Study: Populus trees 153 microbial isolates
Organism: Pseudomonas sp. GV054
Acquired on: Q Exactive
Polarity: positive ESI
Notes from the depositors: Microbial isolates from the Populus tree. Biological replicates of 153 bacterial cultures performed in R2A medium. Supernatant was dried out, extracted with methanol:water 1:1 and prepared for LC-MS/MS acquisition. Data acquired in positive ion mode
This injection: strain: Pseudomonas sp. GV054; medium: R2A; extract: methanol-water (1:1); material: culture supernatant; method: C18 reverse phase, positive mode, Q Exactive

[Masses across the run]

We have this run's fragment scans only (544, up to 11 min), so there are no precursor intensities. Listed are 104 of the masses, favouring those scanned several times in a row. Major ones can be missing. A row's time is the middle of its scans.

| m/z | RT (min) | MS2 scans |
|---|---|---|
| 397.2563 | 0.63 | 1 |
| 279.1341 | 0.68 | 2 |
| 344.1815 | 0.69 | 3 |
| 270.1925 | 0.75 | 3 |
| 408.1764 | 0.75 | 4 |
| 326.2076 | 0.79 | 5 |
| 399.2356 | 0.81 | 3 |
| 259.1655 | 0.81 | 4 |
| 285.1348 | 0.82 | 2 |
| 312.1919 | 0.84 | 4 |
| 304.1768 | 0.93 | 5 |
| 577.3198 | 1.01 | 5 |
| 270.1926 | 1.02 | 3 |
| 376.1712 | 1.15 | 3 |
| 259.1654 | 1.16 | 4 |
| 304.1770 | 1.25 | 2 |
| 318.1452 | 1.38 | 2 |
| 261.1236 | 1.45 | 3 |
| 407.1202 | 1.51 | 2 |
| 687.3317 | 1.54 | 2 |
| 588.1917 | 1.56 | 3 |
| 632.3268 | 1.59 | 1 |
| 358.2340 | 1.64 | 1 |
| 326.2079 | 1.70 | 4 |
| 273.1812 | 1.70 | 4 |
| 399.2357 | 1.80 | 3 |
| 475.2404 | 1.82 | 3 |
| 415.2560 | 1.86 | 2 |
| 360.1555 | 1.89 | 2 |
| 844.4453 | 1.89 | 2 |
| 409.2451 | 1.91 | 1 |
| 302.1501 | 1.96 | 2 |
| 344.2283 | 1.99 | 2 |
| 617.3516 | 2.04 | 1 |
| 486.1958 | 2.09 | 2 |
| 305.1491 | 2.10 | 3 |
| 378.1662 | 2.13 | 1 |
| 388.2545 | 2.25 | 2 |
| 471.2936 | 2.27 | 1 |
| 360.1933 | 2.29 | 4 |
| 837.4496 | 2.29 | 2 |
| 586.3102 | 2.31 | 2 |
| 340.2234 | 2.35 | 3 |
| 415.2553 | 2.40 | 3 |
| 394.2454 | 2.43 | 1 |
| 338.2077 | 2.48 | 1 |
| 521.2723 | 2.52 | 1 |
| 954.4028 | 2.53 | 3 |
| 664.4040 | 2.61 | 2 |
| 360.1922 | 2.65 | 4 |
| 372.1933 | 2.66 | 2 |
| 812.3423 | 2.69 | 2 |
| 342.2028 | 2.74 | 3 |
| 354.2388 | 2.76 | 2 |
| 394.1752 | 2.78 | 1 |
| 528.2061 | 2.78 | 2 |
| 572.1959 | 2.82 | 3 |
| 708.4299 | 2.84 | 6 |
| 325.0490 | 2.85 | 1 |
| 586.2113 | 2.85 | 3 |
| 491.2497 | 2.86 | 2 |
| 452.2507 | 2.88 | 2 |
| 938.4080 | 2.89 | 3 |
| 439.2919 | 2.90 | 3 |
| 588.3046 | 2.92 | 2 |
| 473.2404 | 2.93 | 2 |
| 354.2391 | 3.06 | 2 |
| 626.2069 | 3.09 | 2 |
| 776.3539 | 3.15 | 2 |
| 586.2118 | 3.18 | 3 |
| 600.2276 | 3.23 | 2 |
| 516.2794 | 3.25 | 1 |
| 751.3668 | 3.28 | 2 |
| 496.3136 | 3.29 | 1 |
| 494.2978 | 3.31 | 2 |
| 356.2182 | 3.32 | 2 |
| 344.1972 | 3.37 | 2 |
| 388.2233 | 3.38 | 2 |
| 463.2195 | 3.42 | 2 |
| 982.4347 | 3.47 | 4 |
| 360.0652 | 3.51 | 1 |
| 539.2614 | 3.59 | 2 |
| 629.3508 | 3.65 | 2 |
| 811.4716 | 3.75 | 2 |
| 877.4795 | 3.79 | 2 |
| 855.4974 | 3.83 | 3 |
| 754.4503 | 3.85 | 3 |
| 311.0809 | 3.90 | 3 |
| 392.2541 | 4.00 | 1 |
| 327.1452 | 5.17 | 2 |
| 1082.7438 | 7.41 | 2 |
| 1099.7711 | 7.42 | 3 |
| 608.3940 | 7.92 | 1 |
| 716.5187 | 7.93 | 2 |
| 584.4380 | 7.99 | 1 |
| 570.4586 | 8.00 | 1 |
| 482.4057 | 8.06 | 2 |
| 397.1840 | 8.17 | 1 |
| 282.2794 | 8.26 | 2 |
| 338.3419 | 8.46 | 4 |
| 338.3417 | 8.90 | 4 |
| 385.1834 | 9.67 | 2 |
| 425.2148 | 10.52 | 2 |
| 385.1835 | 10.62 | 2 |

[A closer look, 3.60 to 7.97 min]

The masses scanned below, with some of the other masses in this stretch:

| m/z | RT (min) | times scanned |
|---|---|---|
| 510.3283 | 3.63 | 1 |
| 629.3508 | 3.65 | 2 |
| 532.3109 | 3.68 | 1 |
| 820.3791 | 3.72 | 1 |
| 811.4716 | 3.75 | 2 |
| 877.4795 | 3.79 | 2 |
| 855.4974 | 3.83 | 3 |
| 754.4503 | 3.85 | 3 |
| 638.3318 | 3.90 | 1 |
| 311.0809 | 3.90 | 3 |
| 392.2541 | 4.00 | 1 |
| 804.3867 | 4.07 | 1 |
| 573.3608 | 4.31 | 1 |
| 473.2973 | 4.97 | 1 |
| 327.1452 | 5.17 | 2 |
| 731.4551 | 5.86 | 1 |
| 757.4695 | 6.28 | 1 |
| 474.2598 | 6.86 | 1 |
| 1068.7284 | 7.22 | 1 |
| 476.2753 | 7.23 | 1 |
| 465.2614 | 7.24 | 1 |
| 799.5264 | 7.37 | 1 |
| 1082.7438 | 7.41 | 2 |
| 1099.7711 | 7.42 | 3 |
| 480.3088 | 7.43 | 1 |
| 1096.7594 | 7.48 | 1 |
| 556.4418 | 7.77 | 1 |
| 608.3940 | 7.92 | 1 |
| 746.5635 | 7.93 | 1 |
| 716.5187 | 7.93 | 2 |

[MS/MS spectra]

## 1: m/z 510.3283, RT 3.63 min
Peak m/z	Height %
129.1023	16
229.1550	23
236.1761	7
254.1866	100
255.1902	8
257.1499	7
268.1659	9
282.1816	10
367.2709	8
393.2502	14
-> Tentatively Syringolin H, CCC(C)C(NC(=O)NC(C(=O)O)C(C)C)C(=O)NC1CCCCNC(=O)C=CC(C(C)C)NC1=O or a related isomer (C25H43N5O6, [M+H]+). Confidence 0.51.
Structure candidates for C25H43N5O6 [M+H]+, most likely first: Syringolin H, CCC(C)C(NC(=O)NC(C(=O)O)C(C)C)C(=O)NC1CCCCNC(=O)C=CC(C(C)C)NC1=O: 0.30; not listed: 0.70

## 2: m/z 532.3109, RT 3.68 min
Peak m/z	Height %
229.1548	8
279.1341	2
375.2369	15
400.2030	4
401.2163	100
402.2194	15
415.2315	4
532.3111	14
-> Elutes with scan 1, and together they fit one molecule, C25H43N5O6, as [M+H]+ there and [M+Na]+ here. The ion is then C25H43N5NaO6+.
Structure candidates for C25H43N5O6 [M+Na]+, most likely first: Syringolin E, CCC(C)C(NC(=O)NC(C(=O)NC1CCCCNC(=O)C=CC(C(C)C)NC1=O)C(C)C)C(=O)O: 0.10; not listed: 0.90

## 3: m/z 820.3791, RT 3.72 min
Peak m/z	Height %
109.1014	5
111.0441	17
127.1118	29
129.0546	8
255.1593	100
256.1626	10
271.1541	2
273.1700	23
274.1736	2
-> Low-mass fragments fit 129.0546 C6H9O3+, 127.1118 C8H15O+, 111.0441 C6H7O2+. Formula: undetermined. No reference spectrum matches.

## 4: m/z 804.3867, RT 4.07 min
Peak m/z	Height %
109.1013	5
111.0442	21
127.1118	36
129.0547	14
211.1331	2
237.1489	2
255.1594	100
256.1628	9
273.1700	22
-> Low-mass fragments fit 129.0547 C6H9O3+, 127.1118 C8H15O+, 111.0442 C6H7O2+, 109.1013 C8H13+. Formula: undetermined. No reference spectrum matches.

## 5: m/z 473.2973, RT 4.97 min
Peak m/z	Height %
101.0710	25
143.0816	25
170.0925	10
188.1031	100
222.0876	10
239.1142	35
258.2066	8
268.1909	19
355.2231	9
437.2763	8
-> Ion C22H41N4O7+, likely [M+H]+ of C22H40N4O7; structure open. Confidence 0.82.

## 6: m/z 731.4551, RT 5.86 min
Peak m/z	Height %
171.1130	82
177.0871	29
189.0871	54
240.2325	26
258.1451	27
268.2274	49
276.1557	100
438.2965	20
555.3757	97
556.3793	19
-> Low-mass fragments fit 171.1130 C8H15N2O2+. Ranked ion formulas (unconfirmed): C34H63N6O11+ 0.22. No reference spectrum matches.

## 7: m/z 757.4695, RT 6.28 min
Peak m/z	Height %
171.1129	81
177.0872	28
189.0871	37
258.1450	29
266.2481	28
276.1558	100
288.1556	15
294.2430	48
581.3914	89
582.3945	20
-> Low-mass fragments fit 171.1129 C8H15N2O2+. Formula: undetermined. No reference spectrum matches.

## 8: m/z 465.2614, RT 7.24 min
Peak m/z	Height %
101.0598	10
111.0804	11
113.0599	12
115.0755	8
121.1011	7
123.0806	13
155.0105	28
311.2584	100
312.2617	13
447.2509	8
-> Tentatively the lipid LPG 16:1 (C22H43O9P, [M+H-H2O]+). Confidence 0.69.

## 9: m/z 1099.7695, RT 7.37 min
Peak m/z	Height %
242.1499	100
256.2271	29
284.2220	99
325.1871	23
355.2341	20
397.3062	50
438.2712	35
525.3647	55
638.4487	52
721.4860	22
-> Tentatively Syringafactin A, CCCCCCCC(O)CC(=O)NC(CC(C)C)C(=O)NC(CC(C)C)C(=O)NC(CCC(N)=O)C(=O)NC(CC(C)C)C(=O)NC(C(=O)NC(C(=O)NC(CC(C)C)C(=O)NC(CC(C)C)C(=O)O)C(C)C)C(C)O or a related isomer (C54H99N9O13, [M+NH4]+). Confidence 0.50.

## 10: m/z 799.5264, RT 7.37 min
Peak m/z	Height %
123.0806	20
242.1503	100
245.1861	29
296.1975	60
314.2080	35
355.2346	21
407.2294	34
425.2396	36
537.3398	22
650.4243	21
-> Low-mass fragments fit 123.0806 C8H11O+. Formula: undetermined. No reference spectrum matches.

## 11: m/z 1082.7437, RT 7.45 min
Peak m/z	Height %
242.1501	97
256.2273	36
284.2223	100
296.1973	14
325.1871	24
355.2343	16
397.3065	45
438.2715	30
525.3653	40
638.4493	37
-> Comes out with scan 9, and the two masses fit one molecule, C54H99N9O13, as [M+NH4]+ there and [M+H]+ here. Tentatively Syringafactin A, CCCCCCCC(O)CC(=O)NC(CC(C)C)C(=O)NC(CC(C)C)C(=O)NC(CCC(N)=O)C(=O)NC(CC(C)C)C(=O)NC(C(=O)NC(C(=O)NC(CC(C)C)C(=O)NC(CC(C)C)C(=O)O)C(C)C)C(C)O or a related isomer (C54H99N9O13, [M+H]+). Confidence 0.51.

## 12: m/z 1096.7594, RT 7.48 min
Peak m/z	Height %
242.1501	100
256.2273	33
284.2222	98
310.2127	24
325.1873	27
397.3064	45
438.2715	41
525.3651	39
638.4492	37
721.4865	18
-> Tentatively Syringafactin C, CCCCCCCC(O)CC(=O)NC(CC(C)C)C(=O)NC(CC(C)C)C(=O)NC(CCC(N)=O)C(=O)NC(CC(C)C)C(=O)NC(C(=O)NC(C(=O)NC(CC(C)C)C(=O)NC(CC(C)C)C(=O)O)C(C)CC)C(C)O or a related isomer (C55H101N9O13, [M+H]+). Confidence 0.52. Likely class: Polypeptides.

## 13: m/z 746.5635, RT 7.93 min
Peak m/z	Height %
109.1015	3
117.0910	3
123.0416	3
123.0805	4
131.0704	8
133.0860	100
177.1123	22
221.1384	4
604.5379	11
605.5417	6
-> Tentatively CCCCCCCCCCCCCOCCOCCOCCOCCOCCOCCOCCOCCOCCOCCOCCOCCO or a related isomer (C37H76O13, [M+NH4]+). Confidence 0.50. Likely class: Organooxygen compounds.
Structure candidates for C37H76O13 [M+NH4]+, most likely first: CCCCCCCCCCCCCOCCOCCOCCOCCOCCOCCOCCOCCOCCOCCOCCOCCO: 0.35; CC(C)CCCCCCCCCCOCCOCCOCCOCCOCCOCCOCCOCCOCCOCCOCCOCCO: 0.06; not listed: 0.59

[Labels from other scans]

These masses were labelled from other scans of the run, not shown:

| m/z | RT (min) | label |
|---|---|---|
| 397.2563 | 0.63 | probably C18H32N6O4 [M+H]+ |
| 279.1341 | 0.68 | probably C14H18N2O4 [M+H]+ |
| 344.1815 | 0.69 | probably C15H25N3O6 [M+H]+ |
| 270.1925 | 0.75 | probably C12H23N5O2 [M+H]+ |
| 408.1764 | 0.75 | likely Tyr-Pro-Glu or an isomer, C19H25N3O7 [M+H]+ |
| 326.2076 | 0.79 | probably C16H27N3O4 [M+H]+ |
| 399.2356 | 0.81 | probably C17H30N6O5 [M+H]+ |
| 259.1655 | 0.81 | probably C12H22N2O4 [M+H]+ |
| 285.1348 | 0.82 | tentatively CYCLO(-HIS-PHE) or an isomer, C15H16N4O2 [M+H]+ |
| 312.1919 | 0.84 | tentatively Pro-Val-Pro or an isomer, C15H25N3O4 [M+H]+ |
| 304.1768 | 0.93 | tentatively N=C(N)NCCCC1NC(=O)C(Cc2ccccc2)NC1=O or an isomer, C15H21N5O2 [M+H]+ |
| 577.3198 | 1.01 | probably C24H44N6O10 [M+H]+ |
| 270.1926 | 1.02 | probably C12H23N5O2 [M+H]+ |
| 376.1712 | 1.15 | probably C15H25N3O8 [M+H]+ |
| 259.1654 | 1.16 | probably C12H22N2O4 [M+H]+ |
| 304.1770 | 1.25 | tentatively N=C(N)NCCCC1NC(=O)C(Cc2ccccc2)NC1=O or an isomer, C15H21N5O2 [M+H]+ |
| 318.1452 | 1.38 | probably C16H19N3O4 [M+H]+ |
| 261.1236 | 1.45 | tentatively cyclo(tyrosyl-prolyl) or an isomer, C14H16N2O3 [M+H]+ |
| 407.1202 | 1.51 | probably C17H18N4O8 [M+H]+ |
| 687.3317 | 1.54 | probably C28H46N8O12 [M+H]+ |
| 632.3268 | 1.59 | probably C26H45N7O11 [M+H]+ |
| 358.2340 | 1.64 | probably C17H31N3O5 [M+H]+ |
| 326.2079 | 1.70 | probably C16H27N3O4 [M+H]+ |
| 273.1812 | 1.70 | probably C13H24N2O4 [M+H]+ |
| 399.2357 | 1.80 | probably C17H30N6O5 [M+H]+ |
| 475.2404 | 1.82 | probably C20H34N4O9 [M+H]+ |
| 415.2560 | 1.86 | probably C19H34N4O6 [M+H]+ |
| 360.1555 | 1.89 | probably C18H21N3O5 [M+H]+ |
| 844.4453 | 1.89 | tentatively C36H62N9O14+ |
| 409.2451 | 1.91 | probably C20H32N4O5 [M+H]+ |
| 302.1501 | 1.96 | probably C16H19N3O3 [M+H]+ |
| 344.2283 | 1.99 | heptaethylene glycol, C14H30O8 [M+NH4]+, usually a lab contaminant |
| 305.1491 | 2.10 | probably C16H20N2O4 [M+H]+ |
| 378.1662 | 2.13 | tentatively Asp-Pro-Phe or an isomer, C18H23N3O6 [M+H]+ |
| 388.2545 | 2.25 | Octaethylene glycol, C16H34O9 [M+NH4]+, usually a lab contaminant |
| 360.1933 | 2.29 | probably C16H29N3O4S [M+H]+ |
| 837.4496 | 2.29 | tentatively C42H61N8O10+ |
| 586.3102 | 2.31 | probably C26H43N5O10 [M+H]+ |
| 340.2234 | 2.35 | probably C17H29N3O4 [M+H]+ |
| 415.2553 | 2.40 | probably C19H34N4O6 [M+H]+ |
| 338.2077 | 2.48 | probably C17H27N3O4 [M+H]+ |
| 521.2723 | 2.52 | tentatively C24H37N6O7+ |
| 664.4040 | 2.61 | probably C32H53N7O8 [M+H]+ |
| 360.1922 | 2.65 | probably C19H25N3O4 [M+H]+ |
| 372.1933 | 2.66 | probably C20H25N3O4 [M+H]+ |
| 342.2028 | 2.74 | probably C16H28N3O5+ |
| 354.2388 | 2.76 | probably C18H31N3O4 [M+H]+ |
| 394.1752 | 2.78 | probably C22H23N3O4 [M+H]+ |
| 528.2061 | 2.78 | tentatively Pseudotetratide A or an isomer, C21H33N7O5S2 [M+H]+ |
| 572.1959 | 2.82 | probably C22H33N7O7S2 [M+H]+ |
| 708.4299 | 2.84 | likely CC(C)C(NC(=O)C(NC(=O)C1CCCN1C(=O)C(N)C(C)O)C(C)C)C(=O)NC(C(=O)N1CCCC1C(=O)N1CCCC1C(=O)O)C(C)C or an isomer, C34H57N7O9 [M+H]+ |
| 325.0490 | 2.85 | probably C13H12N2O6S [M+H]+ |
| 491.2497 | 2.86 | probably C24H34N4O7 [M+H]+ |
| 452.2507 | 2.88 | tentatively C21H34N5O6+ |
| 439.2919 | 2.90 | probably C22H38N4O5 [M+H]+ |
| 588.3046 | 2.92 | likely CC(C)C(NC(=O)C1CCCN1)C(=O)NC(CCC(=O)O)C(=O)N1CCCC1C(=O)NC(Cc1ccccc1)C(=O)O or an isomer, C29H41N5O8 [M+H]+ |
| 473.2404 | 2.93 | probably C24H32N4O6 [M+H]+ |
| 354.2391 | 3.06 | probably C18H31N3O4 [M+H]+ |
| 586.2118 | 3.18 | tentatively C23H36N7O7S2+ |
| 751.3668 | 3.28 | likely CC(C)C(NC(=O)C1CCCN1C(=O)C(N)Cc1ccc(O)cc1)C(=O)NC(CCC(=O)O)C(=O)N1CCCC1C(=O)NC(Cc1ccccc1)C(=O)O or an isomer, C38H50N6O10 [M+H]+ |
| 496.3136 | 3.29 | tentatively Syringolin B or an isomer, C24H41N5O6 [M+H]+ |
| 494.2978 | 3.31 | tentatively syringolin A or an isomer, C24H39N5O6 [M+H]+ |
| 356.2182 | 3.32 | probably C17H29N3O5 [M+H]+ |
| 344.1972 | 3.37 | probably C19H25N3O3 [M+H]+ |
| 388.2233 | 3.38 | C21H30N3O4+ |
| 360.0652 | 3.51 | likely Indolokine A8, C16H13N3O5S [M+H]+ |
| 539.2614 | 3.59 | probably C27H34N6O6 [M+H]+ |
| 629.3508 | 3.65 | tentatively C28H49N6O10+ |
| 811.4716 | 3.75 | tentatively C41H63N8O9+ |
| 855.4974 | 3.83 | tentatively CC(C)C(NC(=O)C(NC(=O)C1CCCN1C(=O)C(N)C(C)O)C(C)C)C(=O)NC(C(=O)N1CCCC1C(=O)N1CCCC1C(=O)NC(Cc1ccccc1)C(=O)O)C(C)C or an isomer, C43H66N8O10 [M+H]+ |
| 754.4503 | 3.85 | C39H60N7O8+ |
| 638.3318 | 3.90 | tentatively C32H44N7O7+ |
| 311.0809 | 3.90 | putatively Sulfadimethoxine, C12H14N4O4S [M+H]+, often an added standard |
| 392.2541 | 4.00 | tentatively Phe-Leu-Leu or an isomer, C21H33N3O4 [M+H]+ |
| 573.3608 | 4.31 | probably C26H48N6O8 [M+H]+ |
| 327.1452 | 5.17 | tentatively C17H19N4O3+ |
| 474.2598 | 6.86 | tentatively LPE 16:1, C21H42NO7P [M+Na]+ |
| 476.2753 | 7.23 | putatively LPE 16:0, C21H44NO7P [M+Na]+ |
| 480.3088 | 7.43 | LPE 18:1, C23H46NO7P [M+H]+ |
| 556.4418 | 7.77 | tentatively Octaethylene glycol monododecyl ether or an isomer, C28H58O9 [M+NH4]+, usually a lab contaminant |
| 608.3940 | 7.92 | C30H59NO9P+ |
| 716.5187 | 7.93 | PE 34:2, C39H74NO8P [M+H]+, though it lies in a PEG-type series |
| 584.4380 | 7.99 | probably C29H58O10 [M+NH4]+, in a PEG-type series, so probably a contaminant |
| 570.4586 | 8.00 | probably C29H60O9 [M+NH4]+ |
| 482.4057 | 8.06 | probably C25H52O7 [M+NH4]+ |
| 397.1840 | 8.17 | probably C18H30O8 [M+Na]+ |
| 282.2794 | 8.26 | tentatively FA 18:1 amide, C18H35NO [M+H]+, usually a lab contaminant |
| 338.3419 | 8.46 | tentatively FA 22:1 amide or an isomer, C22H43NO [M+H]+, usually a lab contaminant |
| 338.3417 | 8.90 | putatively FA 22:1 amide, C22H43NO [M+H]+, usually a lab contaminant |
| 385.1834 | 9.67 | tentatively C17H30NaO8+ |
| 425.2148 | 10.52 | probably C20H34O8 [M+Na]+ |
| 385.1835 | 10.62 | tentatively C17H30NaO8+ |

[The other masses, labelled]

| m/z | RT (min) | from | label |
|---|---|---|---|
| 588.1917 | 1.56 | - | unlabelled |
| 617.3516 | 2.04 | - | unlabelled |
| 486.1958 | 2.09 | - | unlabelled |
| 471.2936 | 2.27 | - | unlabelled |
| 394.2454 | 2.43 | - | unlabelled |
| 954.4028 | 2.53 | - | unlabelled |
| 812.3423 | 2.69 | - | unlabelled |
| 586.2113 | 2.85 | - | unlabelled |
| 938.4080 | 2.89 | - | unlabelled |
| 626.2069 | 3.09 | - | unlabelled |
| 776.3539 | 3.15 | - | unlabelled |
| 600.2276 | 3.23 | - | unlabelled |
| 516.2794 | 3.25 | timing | probably [M+Na]+ of the molecule that gives 494.2978 (tentatively syringolin A or an isomer) |
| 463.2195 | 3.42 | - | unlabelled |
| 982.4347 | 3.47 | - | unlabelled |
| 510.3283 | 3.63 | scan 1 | tentatively Syringolin H or an isomer, C25H43N5O6 [M+H]+ |
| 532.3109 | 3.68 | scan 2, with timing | probably [M+Na]+ of the molecule that gives 510.3283 (tentatively Syringolin H or an isomer) |
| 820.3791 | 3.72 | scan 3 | unlabelled |
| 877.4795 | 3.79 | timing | probably [M+Na]+ of the molecule that gives 855.4974 (C43H66N8O10) |
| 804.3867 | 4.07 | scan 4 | unlabelled |
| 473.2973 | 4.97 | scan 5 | probably C22H40N4O7 [M+H]+ |
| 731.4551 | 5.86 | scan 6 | unlabelled |
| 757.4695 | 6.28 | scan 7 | unlabelled |
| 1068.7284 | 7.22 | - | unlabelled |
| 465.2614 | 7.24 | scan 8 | tentatively LPG 16:1, C22H43O9P [M+H-H2O]+ |
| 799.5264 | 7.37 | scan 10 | unlabelled |
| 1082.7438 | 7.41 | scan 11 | tentatively Syringafactin A or an isomer, C54H99N9O13 [M+H]+ |
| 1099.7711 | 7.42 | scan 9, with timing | probably [M+NH4]+ of the molecule that gives 1082.7438 (tentatively Syringafactin A or an isomer) |
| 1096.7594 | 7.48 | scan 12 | tentatively Syringafactin C or an isomer, C55H101N9O13 [M+H]+ |
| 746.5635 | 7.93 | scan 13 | tentatively CCCCCCCCCCCCCOCCOCCOCCOCCOCCOCCOCCOCCOCCOCCOCCOCCO or an isomer, C37H76O13 [M+NH4]+, usually a lab contaminant |

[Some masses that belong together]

- At 3.31 min, 2 masses probably come from one molecule, tentatively syringolin A or an isomer (C24H39N5O6): 494.2978 [M+H]+ and 516.2794 [M+Na]+.
- At 3.63 min, 2 masses probably come from one molecule, tentatively Syringolin H or an isomer (C25H43N5O6): 510.3283 [M+H]+ and 532.3109 [M+Na]+.
- At 3.83 min, 2 masses probably come from one molecule, tentatively CC(C)C(NC(=O)C(NC(=O)C1CCCN1C(=O)C(N)C(C)O)C(C)C)C(=O)NC(C(=O)N1CCCC1C(=O)N1CCCC1C(=O)NC(Cc1ccccc1)C(=O)O)C(C)C or an isomer (C43H66N8O10): 855.4974 [M+H]+ and 877.4795 [M+Na]+.
- At 7.41 min, 2 masses probably come from one molecule, tentatively Syringafactin A or an isomer (C54H99N9O13): 1082.7438 [M+H]+ and 1099.7711 [M+NH4]+.